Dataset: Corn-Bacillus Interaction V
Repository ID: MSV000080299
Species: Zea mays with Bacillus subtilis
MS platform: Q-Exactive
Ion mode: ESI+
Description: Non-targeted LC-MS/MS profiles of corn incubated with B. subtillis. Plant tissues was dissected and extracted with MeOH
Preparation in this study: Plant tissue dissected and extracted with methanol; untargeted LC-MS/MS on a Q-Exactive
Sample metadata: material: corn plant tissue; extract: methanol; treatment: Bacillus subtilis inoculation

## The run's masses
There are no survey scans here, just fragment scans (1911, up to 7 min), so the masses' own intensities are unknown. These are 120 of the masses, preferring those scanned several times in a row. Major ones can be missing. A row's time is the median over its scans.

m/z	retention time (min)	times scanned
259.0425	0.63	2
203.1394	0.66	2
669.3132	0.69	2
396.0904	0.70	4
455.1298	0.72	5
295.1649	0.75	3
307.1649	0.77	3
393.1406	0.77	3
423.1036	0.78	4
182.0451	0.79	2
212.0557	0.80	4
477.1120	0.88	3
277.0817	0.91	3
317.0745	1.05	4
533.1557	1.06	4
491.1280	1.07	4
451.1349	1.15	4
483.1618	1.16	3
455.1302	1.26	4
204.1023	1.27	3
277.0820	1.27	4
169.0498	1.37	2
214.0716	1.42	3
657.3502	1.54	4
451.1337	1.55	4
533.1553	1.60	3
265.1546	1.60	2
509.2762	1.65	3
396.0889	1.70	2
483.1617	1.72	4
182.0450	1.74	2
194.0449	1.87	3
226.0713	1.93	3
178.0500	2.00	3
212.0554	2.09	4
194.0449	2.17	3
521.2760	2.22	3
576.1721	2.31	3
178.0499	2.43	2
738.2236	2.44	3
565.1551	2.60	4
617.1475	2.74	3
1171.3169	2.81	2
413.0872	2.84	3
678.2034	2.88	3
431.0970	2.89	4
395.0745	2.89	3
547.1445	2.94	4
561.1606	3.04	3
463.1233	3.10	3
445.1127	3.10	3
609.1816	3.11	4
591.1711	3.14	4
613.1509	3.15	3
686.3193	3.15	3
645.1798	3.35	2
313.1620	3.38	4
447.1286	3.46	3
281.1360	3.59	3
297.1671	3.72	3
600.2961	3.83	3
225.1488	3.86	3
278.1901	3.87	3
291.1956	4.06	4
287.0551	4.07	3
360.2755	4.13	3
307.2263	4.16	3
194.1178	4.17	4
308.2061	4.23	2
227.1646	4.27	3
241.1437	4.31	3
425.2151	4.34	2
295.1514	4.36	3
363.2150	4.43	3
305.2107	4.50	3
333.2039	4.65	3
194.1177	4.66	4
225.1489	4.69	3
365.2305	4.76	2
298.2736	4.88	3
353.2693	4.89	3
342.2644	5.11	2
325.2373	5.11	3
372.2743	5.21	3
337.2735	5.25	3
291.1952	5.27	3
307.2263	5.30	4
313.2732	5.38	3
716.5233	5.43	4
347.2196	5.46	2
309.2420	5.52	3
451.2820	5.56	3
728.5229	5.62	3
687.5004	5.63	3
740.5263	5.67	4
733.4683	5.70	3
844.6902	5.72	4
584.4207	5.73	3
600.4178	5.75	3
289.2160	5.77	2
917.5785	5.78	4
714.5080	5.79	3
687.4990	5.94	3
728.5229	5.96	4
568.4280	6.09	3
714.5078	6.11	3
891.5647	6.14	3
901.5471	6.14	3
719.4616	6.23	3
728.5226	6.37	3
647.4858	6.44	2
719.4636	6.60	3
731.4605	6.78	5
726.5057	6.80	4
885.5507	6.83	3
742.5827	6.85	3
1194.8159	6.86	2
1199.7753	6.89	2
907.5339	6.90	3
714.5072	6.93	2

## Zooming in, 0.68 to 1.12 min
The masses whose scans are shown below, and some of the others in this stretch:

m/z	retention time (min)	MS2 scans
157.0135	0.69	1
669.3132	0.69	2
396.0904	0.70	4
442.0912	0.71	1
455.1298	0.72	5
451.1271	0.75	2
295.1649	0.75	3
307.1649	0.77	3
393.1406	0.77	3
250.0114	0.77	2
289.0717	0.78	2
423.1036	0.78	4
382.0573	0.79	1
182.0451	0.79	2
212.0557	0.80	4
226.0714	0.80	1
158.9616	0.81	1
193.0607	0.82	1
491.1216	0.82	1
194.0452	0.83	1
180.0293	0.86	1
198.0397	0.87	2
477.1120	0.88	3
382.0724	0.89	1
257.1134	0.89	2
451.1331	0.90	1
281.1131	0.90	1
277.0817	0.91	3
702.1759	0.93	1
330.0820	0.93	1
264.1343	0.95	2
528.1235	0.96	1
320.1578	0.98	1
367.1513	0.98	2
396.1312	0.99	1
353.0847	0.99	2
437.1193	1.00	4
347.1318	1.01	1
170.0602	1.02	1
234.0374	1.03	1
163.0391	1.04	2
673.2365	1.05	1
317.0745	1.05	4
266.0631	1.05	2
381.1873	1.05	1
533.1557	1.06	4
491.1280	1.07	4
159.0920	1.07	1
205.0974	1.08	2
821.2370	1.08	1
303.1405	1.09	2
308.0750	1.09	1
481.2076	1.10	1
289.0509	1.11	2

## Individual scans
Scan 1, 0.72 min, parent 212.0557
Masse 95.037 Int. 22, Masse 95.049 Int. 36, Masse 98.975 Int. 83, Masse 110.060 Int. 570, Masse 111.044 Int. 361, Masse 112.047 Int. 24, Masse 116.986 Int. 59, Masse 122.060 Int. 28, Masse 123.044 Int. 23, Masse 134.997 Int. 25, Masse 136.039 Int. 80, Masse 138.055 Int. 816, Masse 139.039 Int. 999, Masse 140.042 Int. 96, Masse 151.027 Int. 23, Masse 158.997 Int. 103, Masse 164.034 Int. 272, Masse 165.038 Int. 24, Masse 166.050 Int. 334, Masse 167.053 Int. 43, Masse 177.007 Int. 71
Likely DIMBOA, COc1ccc2c(c1)OC(O)C(=O)N2O (C9H9NO5, [M+H]+). (p = 0.73).
Chance of each structure for C9H9NO5 [M+H]+: DIMBOA, COc1ccc2c(c1)OC(O)C(=O)N2O (73%); 2,5-dihydroxy-7-methoxy-4H-1,4-benzoxazin-3-one, COc1cc(O)c2c(c1)OC(O)C(=O)N2 (3%); something else (24%)
Assigned peaks: 166.050 C8H8NO3+ (CH2O2 lost); 164.034 C8H6NO3+ (CH4O2 lost); 139.039 C7H7O3+ (C2H3NO2 lost); 138.055 C7H8NO2+ (C2H2O3 lost); 136.039 C7H6NO2+ (C2H4O3 lost); 111.044 C6H7O2+ (C3H3NO3 lost); 110.060 C6H8NO+ (C3H2O4 lost)

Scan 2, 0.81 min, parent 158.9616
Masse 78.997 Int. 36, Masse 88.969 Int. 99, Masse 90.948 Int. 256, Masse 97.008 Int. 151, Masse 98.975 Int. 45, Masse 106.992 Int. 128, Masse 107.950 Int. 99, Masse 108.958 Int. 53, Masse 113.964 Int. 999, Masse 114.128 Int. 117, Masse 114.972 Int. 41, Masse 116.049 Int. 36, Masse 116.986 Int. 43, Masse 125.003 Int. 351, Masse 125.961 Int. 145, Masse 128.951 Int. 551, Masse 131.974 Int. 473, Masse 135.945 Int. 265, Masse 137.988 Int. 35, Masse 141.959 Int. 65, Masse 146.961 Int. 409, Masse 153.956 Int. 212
Likely salt cluster ion. (p = 0.80)

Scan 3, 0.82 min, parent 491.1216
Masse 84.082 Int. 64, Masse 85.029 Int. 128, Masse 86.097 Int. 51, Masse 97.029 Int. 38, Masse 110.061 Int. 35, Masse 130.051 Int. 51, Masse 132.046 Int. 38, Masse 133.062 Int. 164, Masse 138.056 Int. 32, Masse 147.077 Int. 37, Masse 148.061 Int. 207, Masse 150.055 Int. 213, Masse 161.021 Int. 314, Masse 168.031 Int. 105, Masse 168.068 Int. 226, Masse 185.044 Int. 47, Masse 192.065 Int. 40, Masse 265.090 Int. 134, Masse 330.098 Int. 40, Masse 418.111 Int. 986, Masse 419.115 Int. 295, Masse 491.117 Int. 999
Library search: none. Formula: undetermined. By mass alone: 148.061 C5H10NO4+, 84.082 C5H10N+.

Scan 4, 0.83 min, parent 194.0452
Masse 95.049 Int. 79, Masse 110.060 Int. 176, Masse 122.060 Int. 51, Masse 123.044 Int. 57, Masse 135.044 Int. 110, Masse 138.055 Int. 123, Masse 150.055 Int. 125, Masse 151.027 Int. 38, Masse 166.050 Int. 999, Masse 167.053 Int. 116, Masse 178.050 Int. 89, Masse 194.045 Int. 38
Composition C9H8NO4+; not identified further. (p = 1.00).
Assigned peaks: 194.045 C9H8NO4+ precursor; 166.050 C8H8NO3+ (CO lost); 150.055 C8H8NO2+ (CO2 lost); 138.055 C7H8NO2+ (C2O2 lost); 135.044 C8H7O2+ (CHNO2 lost); 123.044 C7H7O2+ (C2HNO2 lost); 122.060 C7H8NO+ (C2O3 lost); 110.060 C6H8NO+ (C3O3 lost); 95.049 C6H7O+ (C3HNO3 lost)

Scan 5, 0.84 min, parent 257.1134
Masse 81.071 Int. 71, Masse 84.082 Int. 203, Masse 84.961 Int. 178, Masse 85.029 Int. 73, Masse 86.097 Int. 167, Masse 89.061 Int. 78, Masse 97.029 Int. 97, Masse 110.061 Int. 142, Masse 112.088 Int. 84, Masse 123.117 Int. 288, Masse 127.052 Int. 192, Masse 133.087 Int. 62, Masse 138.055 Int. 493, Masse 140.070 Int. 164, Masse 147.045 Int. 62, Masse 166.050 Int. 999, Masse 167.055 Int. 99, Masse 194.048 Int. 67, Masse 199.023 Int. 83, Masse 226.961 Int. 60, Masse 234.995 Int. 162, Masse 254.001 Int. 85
Tentative composition C11H17N2O5+. This scan alone may not settle the call. (p = 0.74).
Assigned peaks: 166.050 C8H8NO3+ (C3H9NO2 lost); 140.070 C7H10NO2+ (C4H7NO3 lost); 138.055 C7H8NO2+ (C4H9NO3 lost); 123.117 C9H15+ (C2H2N2O5 lost); 110.061 C6H8NO+ (C5H9NO4 lost); 97.029 C5H5O2+ (C6H12N2O3 lost); 89.061 C4H9O2+ (C7H8N2O3 lost); 86.097 C5H12N+ (C6H5NO5 lost); 85.029 C4H5O2+ (C7H12N2O3 lost); 81.071 C6H9+ (C5H8N2O5 lost)

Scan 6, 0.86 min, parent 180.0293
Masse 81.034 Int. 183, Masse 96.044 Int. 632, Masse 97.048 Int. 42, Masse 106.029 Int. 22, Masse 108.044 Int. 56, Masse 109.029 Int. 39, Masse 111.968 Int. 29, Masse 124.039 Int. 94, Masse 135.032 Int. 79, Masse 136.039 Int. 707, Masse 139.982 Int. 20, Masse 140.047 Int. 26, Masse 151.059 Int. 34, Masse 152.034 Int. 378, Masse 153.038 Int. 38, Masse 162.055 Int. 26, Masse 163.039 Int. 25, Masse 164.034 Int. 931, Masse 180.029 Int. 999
Composition C8H6NO4+; not identified further. (p = 0.98).
Chance of each structure: 7-hydroxy-4H-1,4-benzoxazine-2,3-dione, O=c1[nH]c2ccc(O)cc2oc1=O as [M+H]+ (9%); TRIBOA, O=C1C(O)Oc2cc(O)ccc2N1O as [M+H-H2O]+ (6%); something else (85%)
Assigned peaks: 180.029 C8H6NO4+ precursor; 152.034 C7H6NO3+ (CO lost); 136.039 C7H6NO2+ (CO2 lost); 124.039 C6H6NO2+ (C2O2 lost); 109.029 C6H5O2+ (C2HNO2 lost); 108.044 C6H6NO+ (C2O3 lost); 96.044 C5H6NO+ (C3O3 lost); 81.034 C5H5O+ (C3HNO3 lost)

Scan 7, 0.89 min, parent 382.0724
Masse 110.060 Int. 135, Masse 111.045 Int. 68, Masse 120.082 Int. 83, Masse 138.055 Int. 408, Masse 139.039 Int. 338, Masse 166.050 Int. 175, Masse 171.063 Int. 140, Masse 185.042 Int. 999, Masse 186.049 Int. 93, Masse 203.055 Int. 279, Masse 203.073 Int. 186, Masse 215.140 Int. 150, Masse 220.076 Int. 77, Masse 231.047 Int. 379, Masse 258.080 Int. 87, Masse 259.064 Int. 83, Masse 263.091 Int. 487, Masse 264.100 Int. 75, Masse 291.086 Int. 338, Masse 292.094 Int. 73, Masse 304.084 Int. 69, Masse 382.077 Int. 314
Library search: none. Tentative formulas, best first: C18H15F3NO3S+ 0.27. By mass alone: 139.039 C7H7O3+, 138.055 C7H8NO2+, 110.060 C6H8NO+.

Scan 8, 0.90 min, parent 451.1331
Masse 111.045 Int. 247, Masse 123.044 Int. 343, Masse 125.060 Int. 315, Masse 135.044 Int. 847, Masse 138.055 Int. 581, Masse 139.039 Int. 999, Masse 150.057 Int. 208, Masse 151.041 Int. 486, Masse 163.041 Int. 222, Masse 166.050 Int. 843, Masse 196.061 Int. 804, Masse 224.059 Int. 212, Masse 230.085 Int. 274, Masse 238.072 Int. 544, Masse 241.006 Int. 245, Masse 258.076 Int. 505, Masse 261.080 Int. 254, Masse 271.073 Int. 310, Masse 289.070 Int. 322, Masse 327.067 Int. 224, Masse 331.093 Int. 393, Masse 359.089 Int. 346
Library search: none. Formula: undetermined. By mass alone: 139.039 C7H7O3+, 138.055 C7H8NO2+, 125.060 C7H9O2+, 123.044 C7H7O2+.

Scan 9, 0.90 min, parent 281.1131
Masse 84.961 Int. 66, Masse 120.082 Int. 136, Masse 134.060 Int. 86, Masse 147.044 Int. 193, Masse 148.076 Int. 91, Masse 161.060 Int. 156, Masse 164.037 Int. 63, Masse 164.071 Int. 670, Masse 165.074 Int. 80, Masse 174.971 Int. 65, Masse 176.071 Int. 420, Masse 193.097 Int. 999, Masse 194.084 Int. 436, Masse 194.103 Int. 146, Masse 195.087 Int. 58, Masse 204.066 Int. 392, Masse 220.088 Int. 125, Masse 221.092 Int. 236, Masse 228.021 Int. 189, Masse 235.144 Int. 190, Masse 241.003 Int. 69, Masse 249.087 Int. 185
Tentative composition C13H17N2O5+. (p = 0.61).
Assigned peaks: 249.087 C12H13N2O4+ (CH4O lost); 221.092 C11H13N2O3+ (C2H4O2 lost); 204.066 C11H10NO3+ (C2H7NO2 lost); 193.097 C10H13N2O2+ (C3H4O3 lost); 176.071 C10H10NO2+ (C3H7NO3 lost); 164.071 C9H10NO2+ (C4H7NO3 lost); 161.060 C10H9O2+ (C3H8N2O3 lost); 148.076 C9H10NO+ (C4H7NO4 lost); 147.044 C9H7O2+ (C4H10N2O3 lost); 134.060 C8H8NO+ (C5H9NO4 lost)

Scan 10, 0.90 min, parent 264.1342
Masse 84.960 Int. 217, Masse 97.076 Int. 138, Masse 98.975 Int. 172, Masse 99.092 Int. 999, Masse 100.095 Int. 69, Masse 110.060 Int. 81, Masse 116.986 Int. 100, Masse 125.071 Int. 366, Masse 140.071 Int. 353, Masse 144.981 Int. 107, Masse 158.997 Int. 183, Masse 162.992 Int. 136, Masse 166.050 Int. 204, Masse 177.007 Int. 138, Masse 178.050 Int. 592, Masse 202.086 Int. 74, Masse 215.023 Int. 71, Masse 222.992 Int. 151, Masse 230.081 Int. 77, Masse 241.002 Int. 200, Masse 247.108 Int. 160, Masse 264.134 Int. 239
C13H18N3O3+; most likely C13H17N3O3 as [M+H]+. No structure assigned. (p = 0.84).
Assigned peaks: 264.134 C13H18N3O3+ precursor; 247.108 C13H15N2O3+ (NH3 lost); 202.086 C12H12NO2+ (CH6N2O lost); 178.050 C9H8NO3+ (C4H10N2 lost); 166.050 C8H8NO3+ (C5H10N2 lost); 140.071 C7H10NO2+ (C6H8N2O lost); 125.071 C6H9N2O+ (C7H9NO2 lost); 110.060 C6H8NO+ (C7H10N2O2 lost); 99.092 C5H11N2+ (C8H7NO3 lost); 97.076 C5H9N2+ (C8H9NO3 lost)

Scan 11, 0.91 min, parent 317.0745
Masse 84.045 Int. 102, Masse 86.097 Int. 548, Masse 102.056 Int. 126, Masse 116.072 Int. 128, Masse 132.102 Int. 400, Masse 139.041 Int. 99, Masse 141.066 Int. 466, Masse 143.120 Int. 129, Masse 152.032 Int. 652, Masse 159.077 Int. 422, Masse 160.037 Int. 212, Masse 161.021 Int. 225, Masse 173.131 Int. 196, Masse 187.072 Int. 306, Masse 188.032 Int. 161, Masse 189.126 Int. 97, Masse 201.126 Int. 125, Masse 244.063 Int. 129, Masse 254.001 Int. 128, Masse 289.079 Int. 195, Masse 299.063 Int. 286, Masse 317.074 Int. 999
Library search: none. Formula: undetermined. Mass differences fit H2O to 299.063, CO to 289.079, C5H7NO3 to 188.032. By mass alone: 159.077 C6H11N2O3+, 141.066 C6H9N2O2+, 132.102 C6H14NO2+, 86.097 C5H12N+. Commonly read as 86.097 (leucine or isoleucine immonium), though other structures fit.

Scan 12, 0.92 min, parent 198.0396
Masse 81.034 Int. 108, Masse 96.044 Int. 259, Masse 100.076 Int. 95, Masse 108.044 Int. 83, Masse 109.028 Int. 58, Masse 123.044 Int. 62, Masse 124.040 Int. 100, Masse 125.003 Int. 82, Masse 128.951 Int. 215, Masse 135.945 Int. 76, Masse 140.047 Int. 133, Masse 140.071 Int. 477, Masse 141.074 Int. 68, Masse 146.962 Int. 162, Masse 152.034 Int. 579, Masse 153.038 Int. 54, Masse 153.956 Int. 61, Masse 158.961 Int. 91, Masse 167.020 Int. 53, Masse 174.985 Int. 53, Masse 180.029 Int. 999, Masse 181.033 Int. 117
C8H8NO5+; most likely C8H7NO5 as [M+H]+. No structure assigned. (p = 0.85).
Assigned peaks: 180.029 C8H6NO4+ (H2O lost); 152.034 C7H6NO3+ (CH2O2 lost); 140.047 C7H8O3+•; 124.040 C6H6NO2+ (C2H2O3 lost); 123.044 C7H7O2+ (CHNO3 lost); 109.028 C6H5O2+ (C2H3NO3 lost); 108.044 C6H6NO+ (C2H2O4 lost); 96.044 C5H6NO+ (C3H2O4 lost); 81.034 C5H5O+ (C3H3NO4 lost)

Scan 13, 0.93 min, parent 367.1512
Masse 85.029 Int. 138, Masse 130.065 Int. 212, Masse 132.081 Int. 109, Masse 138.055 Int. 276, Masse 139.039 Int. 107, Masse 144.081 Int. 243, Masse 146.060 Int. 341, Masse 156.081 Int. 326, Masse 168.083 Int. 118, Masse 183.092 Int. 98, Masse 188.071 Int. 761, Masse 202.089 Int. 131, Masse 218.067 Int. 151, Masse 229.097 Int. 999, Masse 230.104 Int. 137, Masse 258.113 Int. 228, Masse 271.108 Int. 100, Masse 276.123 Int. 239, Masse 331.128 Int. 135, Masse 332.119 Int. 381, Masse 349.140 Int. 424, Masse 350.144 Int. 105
[M+H]+ of C17H22N2O7; probably 1-beta-D-Glucopyranosyl-L-tryptophan, NC(Cc1cn(C2OC(CO)C(O)C(O)C2O)c2ccccc12)C(=O)O or a near isomer. (p = 0.84).
Assigned peaks: 349.140 C17H21N2O6+ (H2O lost); 331.128 C17H19N2O5+ (2 H2O lost); 276.123 C15H18NO4+ (C2H5NO3 lost); 271.108 C15H15N2O3+; 258.113 C15H16NO3+ (C2H7NO4 lost); 230.104 C13H14N2O2+•; 229.097 C13H13N2O2+ (C4H10O5 lost); 218.067 C8H12NO6+ (C9H11NO lost); 188.071 C11H10NO2+ (C6H13NO5 lost); 183.092 C12H11N2+ (C5H12O7 lost); 156.081 C11H10N+; 146.060 C9H8NO+; 144.081 C10H10N+; 139.039 C7H7O3+; 138.055 C7H8NO2+; 132.081 C9H10N+; 130.065 C9H8N+; 85.029 C4H5O2+

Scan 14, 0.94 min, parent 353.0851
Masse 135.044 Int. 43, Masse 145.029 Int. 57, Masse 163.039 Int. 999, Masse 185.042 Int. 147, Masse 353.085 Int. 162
[M+Na]+ of C14H18O9; probably Vanillic acid 4-beta-d-glucoside, COc1cc(C(=O)O)ccc1OC1OC(CO)C(O)C(O)C1O or a near isomer. (p = 0.78).
Chance of each structure for C14H18O9 [M+Na]+: Vanillic acid 4-beta-d-glucoside, COc1cc(C(=O)O)ccc1OC1OC(CO)C(O)C(O)C1O (10%); something else (90%)
Assigned peaks: 353.085 C14H18NaO9+ precursor; 185.042 C6H10NaO5+ (C8H8O4 lost); 163.039 C9H7O3+ (C5H11NaO6 lost); 145.029 C9H5O2+; 135.044 C8H7O2+

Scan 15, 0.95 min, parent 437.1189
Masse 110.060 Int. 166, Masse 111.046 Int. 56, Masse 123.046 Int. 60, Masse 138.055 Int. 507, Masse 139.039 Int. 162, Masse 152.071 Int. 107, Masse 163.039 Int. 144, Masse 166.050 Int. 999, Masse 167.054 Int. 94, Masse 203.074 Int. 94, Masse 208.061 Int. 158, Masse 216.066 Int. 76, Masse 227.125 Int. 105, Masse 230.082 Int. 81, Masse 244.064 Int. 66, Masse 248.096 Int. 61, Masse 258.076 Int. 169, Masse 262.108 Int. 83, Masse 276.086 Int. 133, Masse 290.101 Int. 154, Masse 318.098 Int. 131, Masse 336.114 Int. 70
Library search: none. Tentative formulas, best first: C19H21N2O10+ 0.84. Top candidate: [M+H]+ of C19H20N2O10. If C19H21N2O10+: fragment formulas: 318.098 C16H16NO6+, 290.101 C15H16NO5+, 276.086 C14H14NO5+, 262.108 C14H16NO4+, 258.076 C14H12NO4+, 230.082 C13H12NO3+, 216.066 C12H10NO3+, 208.061 C10H10NO4+, 166.050 C8H8NO3+, 163.039 C9H7O3+, 152.071 C8H10NO2+, 139.039 C7H7O3+, 138.055 C7H8NO2+, 110.060 C6H8NO+.

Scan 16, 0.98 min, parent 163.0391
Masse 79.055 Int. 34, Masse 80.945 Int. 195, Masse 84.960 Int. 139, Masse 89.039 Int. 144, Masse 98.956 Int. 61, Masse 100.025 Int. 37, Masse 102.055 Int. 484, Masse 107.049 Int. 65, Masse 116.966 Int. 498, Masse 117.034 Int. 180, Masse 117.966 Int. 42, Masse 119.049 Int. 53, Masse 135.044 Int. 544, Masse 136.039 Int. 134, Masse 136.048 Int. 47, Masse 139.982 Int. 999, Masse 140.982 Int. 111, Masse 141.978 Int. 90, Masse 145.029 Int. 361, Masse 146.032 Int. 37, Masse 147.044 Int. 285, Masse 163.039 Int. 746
Tentative composition C9H7O3+. Some main peaks are unassigned, so the spectrum may be mixed.

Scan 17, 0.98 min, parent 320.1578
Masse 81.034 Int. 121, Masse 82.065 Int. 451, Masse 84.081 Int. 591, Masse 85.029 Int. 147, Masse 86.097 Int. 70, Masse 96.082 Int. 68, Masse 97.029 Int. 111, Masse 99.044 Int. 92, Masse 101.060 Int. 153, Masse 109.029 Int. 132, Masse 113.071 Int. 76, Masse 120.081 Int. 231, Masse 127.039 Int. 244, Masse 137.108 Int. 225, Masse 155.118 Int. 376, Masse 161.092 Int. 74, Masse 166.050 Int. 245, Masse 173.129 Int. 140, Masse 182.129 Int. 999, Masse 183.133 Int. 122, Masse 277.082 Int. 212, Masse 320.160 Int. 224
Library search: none. Formula: undetermined. By mass alone: 173.129 C8H17N2O2+, 161.092 C6H13N2O3+, 155.118 C8H15N2O+, 137.108 C8H13N2+, 127.039 C6H7O3+, 120.081 C8H10N+, 113.071 C5H9N2O+, 109.029 C6H5O2+, 101.060 C5H9O2+, 99.044 C5H7O2+, 97.029 C5H5O2+, 85.029 C4H5O2+, 84.081 C5H10N+, 82.065 C5H8N+, 81.034 C5H5O+. Commonly read as 120.081 (phenylalanine immonium), 84.081 (lysine or pipecolate immonium), though other structures fit.

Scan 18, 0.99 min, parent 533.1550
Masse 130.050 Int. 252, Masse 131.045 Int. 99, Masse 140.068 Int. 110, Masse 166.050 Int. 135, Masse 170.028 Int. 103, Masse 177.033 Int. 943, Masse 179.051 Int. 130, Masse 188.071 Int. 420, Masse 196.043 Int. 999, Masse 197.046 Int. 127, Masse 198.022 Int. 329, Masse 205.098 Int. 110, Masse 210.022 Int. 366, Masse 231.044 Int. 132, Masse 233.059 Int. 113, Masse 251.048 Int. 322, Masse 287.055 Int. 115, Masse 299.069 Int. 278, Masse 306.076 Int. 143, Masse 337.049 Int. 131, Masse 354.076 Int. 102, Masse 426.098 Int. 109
C20H29N4O11S+; most likely C20H28N4O11S as [M+H]+. No structure assigned. (p = 0.80). Likely class: Carboxylic acids and derivatives.
Assigned peaks: 426.098 C17H20N3O8S+ (C3H9NO3 lost); 354.076 C14H16N3O6S+ (C6H13NO5 lost); 337.049 C14H13N2O6S+ (C6H16N2O5 lost); 299.069 C12H15N2O5S+; 210.022 C9H8NO3S+; 205.098 C11H13N2O2+; 198.022 C8H8NO3S+; 196.043 C9H10NO2S+; 188.071 C11H10NO2+; 179.051 C8H9N3S+•; 170.028 C7H8NO2S+; 166.050 C8H8NO3+; 131.045 C4H7N2O3+; 130.050 C5H8NO3+

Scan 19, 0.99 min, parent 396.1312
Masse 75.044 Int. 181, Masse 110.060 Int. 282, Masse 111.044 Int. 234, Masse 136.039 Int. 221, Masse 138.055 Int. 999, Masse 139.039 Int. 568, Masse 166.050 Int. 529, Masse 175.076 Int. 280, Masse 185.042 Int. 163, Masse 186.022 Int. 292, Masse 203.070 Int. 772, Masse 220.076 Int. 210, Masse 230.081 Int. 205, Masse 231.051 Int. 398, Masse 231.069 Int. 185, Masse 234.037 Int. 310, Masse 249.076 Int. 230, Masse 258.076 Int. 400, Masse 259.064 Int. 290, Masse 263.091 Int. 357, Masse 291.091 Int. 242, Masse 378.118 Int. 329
Probably not a sample metabolite as such: calcium adduct ion, CaC15H27NO7Na+. (p = 0.64)

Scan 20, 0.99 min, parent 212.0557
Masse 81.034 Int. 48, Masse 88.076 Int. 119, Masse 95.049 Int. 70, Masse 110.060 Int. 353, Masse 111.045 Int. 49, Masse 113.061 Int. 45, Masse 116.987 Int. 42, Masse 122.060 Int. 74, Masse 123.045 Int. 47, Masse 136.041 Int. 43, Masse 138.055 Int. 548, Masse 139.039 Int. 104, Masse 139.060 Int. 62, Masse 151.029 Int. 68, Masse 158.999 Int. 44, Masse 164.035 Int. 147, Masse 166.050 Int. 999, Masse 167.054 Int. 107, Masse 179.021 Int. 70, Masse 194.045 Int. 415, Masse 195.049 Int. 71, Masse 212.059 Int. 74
Likely DIMBOA, COc1ccc2c(c1)OC(O)C(=O)N2O (C9H9NO5, [M+H]+). (p = 0.76). Likely class: Benzoxazines.
Chance of each structure for C9H9NO5 [M+H]+: DIMBOA, COc1ccc2c(c1)OC(O)C(=O)N2O (76%); something else (24%)
Assigned peaks: 194.045 C9H8NO4+ (H2O lost); 166.050 C8H8NO3+ (CH2O2 lost); 164.035 C8H6NO3+ (CH4O2 lost); 139.039 C7H7O3+ (C2H3NO2 lost); 138.055 C7H8NO2+ (C2H2O3 lost); 122.060 C7H8NO+ (C2H2O4 lost); 113.061 C6H9O2+ (C3HNO3 lost); 110.060 C6H8NO+ (C3H2O4 lost); 95.049 C6H7O+ (C3H3NO4 lost); 81.034 C5H5O+ (C4H5NO4 lost)

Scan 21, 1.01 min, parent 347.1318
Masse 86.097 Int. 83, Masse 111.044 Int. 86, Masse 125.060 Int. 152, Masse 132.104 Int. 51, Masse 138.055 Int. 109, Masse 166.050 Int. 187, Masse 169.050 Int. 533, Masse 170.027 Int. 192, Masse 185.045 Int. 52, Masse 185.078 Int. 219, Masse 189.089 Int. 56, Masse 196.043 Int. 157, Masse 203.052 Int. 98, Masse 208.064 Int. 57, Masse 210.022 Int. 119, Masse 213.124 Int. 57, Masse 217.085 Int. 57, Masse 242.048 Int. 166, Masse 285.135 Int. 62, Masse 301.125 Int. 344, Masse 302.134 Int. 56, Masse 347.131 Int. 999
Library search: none. Formula: undetermined. Mass differences fit C6H10O5 to 185.078. By mass alone: 138.055 C7H8NO2+, 125.060 C7H9O2+, 111.044 C6H7O2+, 86.097 C5H12N+. Commonly read as 86.097 (leucine or isoleucine immonium), though other structures fit.

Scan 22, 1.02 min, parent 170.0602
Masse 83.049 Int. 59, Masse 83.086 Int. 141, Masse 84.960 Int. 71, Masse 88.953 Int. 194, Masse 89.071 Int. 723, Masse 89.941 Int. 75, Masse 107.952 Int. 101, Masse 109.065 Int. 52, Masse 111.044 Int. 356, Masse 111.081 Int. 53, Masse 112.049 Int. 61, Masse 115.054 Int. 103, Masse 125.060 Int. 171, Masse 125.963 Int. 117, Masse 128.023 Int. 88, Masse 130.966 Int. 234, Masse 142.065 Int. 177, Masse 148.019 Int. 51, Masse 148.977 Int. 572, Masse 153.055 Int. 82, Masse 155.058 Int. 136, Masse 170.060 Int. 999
Composition C11H8NO+; not identified further. This ion alone may not settle the call. Some main peaks are unassigned, so the spectrum may be mixed.

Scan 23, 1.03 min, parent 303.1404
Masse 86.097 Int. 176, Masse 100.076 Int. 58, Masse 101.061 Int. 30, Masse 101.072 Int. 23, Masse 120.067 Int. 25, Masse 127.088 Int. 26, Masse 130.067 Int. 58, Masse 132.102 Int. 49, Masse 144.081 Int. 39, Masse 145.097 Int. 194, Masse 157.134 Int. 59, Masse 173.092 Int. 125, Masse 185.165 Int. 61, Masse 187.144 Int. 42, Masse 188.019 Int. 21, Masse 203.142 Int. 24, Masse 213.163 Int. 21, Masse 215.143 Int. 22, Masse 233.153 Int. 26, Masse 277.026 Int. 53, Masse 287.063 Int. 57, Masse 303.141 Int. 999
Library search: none. Formula: undetermined. By mass alone: 100.076 C5H10NO+, 86.097 C5H12N+. Commonly read as 86.097 (leucine or isoleucine immonium), though other structures fit.

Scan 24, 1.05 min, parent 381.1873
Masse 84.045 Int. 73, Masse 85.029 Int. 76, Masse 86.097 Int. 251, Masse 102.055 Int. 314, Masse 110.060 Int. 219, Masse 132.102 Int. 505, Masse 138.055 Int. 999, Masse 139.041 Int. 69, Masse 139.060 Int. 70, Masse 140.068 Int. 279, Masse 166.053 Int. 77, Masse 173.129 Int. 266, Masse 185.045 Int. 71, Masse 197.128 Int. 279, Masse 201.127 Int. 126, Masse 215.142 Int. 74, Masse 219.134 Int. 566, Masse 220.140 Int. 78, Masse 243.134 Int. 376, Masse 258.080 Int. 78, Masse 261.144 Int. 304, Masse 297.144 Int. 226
C15H29N2O9+; most likely C15H28N2O9 as [M+H]+. No structure assigned. (p = 0.85).
Assigned peaks: 297.144 C14H21N2O5+; 261.144 C11H21N2O5+ (C4H8O4 lost); 243.134 C11H19N2O4+ (C4H10O5 lost); 219.134 C9H19N2O4+ (C6H10O5 lost); 197.128 C10H17N2O2+ (C5H12O7 lost); 185.045 C8H9O5+; 173.129 C8H17N2O2+; 138.055 C7H8NO2+; 132.102 C6H14NO2+; 110.060 C6H8NO+; 102.055 C4H8NO2+; 86.097 C5H12N+; 85.029 C4H5O2+; 84.045 C4H6NO+

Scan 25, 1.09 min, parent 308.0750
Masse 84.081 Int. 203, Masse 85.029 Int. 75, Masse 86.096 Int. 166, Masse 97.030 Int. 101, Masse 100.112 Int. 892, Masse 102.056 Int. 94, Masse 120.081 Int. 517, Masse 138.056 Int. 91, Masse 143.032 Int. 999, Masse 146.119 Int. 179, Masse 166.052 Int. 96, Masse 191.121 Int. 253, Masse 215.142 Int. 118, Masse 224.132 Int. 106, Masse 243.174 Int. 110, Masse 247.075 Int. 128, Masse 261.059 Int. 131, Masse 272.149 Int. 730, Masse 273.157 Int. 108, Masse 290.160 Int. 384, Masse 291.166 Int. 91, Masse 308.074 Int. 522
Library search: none. Formula: undetermined. By mass alone: 120.081 C8H10N+, 100.112 C6H14N+, 86.096 C5H12N+, 85.029 C4H5O2+, 84.081 C5H10N+. Commonly read as 120.081 (phenylalanine immonium), 86.096 (leucine or isoleucine immonium), 84.081 (lysine or pipecolate immonium), though other structures fit.

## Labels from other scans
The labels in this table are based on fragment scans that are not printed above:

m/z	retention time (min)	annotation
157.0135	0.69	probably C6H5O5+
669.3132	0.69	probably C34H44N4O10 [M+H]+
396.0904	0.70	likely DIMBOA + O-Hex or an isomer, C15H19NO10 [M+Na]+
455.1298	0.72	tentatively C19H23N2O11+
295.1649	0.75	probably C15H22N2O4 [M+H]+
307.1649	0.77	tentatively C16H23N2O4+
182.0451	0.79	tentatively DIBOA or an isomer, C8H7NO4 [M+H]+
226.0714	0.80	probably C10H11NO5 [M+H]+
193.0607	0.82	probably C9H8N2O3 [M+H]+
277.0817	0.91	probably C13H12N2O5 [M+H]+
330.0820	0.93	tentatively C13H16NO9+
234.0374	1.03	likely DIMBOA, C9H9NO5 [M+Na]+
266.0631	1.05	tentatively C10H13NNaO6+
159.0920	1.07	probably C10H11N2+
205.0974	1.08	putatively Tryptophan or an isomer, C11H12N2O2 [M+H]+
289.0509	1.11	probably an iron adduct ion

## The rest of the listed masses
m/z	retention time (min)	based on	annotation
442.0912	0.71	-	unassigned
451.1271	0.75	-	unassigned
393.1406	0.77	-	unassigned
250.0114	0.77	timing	probably [M+K]+ of the molecule that gives 212.0557 (likely DIMBOA)
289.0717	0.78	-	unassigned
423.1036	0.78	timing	probably [2M+H]+ of the molecule that gives 212.0557 (likely DIMBOA)
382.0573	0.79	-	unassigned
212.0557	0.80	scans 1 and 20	likely DIMBOA, C9H9NO5 [M+H]+
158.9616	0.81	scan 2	probably a salt cluster ion
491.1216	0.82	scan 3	unassigned
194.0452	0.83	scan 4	C9H8NO4+
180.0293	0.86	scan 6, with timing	probably [M+H-H2O]+ of the molecule that gives 198.0397 (C8H7NO5)
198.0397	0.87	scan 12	probably C8H7NO5 [M+H]+
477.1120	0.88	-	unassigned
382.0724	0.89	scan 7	unassigned
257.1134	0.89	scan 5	tentatively C11H17N2O5+
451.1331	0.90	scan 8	unassigned
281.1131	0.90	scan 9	tentatively C13H17N2O5+
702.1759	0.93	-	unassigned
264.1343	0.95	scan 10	probably C13H17N3O3 [M+H]+
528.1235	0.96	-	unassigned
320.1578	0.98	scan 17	unassigned
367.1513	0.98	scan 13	likely 1-beta-D-Glucopyranosyl-L-tryptophan or an isomer, C17H22N2O7 [M+H]+
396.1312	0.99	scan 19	probably a calcium adduct ion
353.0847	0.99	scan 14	likely Vanillic acid 4-beta-d-glucoside or an isomer, C14H18O9 [M+Na]+
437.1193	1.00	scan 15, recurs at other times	unassigned (perhaps background, or a peak's tail)
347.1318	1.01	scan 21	unassigned
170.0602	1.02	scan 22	probably C11H8NO+ (the spectrum may be mixed)
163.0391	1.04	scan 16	tentatively C9H7O3+ (the spectrum may be mixed)
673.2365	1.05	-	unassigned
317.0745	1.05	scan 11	unassigned
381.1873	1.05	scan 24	probably C15H28N2O9 [M+H]+
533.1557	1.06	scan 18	probably C20H28N4O11S [M+H]+
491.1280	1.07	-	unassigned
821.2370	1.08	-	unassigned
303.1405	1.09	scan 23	unassigned
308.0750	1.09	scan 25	unassigned
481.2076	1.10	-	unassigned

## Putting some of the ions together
- At 0.80 min, 3 masses probably come from one molecule, likely DIMBOA (C9H9NO5): 212.0557 [M+H]+, 250.0114 [M+K]+ and 423.1036 [2M+H]+.
- At 0.87 min, 2 masses probably come from one molecule, C8H7NO5: 198.0397 [M+H]+ and 180.0293 [M+H-H2O]+.